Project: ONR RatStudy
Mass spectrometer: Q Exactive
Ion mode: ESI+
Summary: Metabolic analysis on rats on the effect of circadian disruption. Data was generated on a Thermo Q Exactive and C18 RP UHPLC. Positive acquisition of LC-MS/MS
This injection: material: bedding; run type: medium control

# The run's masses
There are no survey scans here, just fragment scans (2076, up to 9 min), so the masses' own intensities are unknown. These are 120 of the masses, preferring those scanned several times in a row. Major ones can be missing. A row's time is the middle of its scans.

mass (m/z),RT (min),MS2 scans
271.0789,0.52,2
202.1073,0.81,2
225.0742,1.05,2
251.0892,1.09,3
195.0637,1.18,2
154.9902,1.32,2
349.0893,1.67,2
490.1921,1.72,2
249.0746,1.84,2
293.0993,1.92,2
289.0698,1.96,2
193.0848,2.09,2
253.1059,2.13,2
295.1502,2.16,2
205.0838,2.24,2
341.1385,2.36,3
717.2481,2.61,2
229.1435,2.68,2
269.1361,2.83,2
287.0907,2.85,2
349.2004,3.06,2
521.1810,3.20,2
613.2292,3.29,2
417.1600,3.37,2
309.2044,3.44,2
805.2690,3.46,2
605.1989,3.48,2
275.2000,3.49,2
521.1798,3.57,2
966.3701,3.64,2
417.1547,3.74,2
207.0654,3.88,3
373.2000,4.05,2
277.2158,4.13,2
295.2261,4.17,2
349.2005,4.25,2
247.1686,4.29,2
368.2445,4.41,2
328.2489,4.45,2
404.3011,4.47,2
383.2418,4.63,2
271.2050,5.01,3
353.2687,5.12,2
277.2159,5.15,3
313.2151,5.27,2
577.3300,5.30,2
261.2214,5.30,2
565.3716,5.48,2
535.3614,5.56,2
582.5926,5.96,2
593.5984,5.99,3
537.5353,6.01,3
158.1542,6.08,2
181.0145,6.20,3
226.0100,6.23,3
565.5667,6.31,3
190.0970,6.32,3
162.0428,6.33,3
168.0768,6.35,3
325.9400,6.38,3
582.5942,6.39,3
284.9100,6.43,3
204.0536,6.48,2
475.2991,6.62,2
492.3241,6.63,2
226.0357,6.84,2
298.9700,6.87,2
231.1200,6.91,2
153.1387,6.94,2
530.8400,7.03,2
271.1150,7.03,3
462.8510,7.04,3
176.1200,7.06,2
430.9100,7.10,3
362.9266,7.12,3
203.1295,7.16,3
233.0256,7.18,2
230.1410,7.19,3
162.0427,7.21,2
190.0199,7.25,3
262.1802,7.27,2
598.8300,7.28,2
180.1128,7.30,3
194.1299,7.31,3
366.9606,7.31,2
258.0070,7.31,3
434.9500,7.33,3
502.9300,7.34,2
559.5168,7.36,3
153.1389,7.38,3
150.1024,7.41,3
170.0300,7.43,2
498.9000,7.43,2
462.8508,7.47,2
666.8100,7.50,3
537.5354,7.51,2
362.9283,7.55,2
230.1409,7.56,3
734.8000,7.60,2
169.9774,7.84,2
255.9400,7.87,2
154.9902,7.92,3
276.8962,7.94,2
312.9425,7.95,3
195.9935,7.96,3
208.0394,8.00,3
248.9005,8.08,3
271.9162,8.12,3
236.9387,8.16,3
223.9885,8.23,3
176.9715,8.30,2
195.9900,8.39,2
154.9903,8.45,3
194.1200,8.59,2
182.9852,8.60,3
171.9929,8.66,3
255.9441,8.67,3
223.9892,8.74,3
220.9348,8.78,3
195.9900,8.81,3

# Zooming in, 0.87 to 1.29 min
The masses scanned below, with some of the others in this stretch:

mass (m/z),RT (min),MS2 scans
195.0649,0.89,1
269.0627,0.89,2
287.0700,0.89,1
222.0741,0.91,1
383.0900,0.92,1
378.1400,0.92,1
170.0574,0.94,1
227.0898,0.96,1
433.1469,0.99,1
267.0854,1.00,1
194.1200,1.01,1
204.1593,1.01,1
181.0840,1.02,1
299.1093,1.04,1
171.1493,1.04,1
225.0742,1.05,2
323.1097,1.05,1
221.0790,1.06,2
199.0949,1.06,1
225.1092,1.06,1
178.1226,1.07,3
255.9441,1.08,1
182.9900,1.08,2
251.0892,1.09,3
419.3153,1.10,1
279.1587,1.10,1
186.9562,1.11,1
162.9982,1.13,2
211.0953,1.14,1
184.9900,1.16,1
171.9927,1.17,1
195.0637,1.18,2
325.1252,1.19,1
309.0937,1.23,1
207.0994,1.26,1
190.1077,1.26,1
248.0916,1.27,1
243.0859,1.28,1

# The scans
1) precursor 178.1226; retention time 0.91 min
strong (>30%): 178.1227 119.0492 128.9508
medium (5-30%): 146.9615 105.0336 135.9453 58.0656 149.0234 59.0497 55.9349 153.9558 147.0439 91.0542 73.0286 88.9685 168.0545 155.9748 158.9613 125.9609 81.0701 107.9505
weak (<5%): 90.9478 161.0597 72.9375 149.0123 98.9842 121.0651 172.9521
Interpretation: Neutral losses: C3H9N to 119.0492. Tentatively trimethyl(phenacyl)azanium, C[N+](C)(C)CC(=O)c1ccccc1 (C11H16NO, [M]+).

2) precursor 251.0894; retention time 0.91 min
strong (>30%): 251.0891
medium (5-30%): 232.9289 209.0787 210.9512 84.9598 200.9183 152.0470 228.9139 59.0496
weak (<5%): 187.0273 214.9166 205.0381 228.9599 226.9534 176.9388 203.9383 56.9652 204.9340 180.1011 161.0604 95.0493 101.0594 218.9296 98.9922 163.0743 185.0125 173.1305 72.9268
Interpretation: Neutral losses: C2H2O to 209.0787. Ion formula C11H16NaO5+; adduct and structure open. This ion alone may not settle the call.

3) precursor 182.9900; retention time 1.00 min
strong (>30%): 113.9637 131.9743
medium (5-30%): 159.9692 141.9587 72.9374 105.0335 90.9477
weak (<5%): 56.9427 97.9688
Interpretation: Likely inorganic or metal-containing ion. (p = 0.80)

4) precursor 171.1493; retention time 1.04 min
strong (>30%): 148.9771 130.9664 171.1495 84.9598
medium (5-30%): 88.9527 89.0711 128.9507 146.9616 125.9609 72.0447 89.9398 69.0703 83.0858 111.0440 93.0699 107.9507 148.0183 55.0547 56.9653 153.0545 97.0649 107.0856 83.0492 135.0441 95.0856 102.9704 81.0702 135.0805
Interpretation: Tentative composition C9H19N2O+. Some main peaks are unassigned, so the spectrum may be mixed.

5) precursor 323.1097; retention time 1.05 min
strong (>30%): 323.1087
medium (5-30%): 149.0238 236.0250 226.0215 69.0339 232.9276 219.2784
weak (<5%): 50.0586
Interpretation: Tentative composition C14H20NaO7+. This ion alone may not settle the call. (p = 0.63)

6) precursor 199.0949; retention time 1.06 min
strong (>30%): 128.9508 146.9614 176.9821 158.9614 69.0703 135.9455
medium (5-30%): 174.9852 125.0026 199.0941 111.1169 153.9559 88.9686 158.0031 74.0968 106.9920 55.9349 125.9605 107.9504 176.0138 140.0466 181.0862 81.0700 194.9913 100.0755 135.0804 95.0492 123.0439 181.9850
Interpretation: Tentative composition C10H15O4+. A better scan would help confirm this. Some main peaks are unassigned, so the spectrum may be mixed.

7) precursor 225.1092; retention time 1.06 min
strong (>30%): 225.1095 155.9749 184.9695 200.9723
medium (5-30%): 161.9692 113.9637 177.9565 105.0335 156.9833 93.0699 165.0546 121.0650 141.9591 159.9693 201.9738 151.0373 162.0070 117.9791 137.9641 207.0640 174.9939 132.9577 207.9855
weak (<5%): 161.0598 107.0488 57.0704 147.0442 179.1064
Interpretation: Tentative composition C10H18NaO4+. This spectrum alone may not be enough to confirm it.

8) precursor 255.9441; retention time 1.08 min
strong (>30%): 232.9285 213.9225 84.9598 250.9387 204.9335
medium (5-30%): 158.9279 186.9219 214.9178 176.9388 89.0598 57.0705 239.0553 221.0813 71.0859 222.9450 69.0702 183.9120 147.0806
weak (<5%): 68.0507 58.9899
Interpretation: Likely inorganic or metal-containing ion. (p = 0.80)

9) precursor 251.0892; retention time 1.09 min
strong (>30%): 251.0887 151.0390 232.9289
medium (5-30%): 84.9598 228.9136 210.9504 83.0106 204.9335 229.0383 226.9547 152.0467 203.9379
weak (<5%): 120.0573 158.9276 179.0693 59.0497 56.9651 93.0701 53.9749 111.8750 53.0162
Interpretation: Ion formula C11H16NaO5+; adduct and structure open. This ion alone may not settle the call.

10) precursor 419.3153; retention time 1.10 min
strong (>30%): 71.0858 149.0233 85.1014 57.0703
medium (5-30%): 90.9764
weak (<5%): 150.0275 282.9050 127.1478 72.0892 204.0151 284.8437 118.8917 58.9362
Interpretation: Likely formula C26H42O4 ([M+H]+, ion C26H43O4+). (p = 0.98)

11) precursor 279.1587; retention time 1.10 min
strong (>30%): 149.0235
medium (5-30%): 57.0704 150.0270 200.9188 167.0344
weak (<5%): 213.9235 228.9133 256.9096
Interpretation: Likely formula C16H22O4 ([M+H]+, ion C16H23O4+). (p = 0.97) Class: Benzene and substituted derivatives.

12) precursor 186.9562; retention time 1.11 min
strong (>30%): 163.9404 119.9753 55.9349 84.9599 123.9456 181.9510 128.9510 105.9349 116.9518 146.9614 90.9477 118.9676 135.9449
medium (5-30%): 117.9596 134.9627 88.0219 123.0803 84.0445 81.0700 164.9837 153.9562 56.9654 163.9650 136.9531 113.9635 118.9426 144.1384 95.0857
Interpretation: Likely inorganic or metal-containing ion. (p = 0.80)

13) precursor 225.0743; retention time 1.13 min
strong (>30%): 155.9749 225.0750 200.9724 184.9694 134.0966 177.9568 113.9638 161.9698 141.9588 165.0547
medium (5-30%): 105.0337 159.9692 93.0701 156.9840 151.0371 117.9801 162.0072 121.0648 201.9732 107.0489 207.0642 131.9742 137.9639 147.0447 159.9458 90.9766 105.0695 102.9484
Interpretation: Neutral losses: H2O to 207.0642. Small ions: 105.0695 C8H9+, 93.0701 C7H9+.

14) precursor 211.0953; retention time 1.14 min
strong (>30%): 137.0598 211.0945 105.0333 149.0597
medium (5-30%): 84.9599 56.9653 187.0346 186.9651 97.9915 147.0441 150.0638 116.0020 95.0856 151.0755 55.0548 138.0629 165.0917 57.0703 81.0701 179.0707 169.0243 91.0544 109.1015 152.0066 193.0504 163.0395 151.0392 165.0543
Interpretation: Small ions: 95.0856 C7H11+, 91.0544 C7H7+, 81.0701 C6H9+, 57.0703 C4H9+, 55.0548 C4H7+. Candidate ion formulas, none certain: C11H15O4+, score 0.27.

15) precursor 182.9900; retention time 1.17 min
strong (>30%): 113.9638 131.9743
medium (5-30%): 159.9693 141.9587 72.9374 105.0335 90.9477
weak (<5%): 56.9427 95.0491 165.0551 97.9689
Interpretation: Likely inorganic or metal-containing ion. (p = 0.80)

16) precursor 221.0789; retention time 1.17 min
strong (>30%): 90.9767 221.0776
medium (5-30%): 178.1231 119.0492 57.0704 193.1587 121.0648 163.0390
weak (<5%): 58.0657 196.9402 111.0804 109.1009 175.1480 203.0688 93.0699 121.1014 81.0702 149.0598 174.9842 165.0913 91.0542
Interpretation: Tentative composition C12H13O4+. A better scan would help confirm this. Some main peaks are unassigned, so the spectrum may be mixed.

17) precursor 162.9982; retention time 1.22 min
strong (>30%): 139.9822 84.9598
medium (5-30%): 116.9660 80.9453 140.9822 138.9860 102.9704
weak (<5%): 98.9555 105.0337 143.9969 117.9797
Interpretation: Likely inorganic or metal-containing ion. (p = 0.80)

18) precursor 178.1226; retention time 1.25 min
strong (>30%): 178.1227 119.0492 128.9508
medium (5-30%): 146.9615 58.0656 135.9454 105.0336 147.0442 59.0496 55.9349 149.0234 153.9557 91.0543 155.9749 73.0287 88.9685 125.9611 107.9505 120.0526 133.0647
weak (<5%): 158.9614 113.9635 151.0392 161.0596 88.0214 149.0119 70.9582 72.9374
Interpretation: Neutral losses: C2H7N to 133.0647, C3H9N to 119.0492. Tentatively trimethyl(phenacyl)azanium, C[N+](C)(C)CC(=O)c1ccccc1 (C11H16NO, [M]+).

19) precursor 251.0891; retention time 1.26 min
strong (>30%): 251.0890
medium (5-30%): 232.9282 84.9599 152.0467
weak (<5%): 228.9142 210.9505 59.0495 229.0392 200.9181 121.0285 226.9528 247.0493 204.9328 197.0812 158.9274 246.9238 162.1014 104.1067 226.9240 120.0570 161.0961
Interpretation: Tentative composition C11H16NaO5+. This ion alone may not settle the call.

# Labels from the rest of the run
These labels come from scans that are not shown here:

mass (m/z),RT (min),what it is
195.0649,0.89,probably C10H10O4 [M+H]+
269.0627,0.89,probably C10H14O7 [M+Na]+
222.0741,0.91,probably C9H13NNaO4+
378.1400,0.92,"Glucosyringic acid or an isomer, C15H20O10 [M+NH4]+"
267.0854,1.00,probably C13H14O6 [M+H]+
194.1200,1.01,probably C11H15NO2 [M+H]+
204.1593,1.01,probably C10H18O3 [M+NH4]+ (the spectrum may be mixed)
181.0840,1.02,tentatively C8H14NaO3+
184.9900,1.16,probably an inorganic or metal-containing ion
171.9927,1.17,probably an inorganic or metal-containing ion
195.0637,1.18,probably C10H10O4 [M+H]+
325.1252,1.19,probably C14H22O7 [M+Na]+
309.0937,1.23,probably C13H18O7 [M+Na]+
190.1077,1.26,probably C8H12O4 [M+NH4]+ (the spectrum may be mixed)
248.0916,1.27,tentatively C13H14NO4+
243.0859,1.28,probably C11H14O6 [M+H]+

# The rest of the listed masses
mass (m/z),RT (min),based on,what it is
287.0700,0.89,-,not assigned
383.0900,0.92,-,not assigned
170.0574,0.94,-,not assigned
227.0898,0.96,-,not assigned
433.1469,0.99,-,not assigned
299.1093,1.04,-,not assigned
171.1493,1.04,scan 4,tentatively C9H19N2O+ (the spectrum may be mixed)
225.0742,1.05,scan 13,not assigned
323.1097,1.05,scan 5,tentatively C14H20NaO7+
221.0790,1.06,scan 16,tentatively C12H13O4+ (the spectrum may be mixed)
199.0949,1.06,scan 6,tentatively C10H15O4+ (the spectrum may be mixed)
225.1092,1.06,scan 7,tentatively C10H18NaO4+
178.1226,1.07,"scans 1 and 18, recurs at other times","tentatively trimethyl(phenacyl)azanium, C11H16NO [M]+ (perhaps background, or a peak's tail)"
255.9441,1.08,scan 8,probably an inorganic or metal-containing ion
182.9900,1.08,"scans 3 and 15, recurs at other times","probably an inorganic or metal-containing ion (perhaps background, or a peak's tail)"
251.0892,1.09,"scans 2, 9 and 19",probably C11H16NaO5+
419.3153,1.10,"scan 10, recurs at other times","probably C26H42O4 [M+H]+ (perhaps background, or a peak's tail)"
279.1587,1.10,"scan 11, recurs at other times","probably C16H22O4 [M+H]+ (perhaps background, or a peak's tail)"
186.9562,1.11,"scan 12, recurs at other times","probably an inorganic or metal-containing ion (perhaps background, or a peak's tail)"
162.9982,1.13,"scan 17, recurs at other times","probably an inorganic or metal-containing ion (perhaps background, or a peak's tail)"
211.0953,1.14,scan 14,not assigned
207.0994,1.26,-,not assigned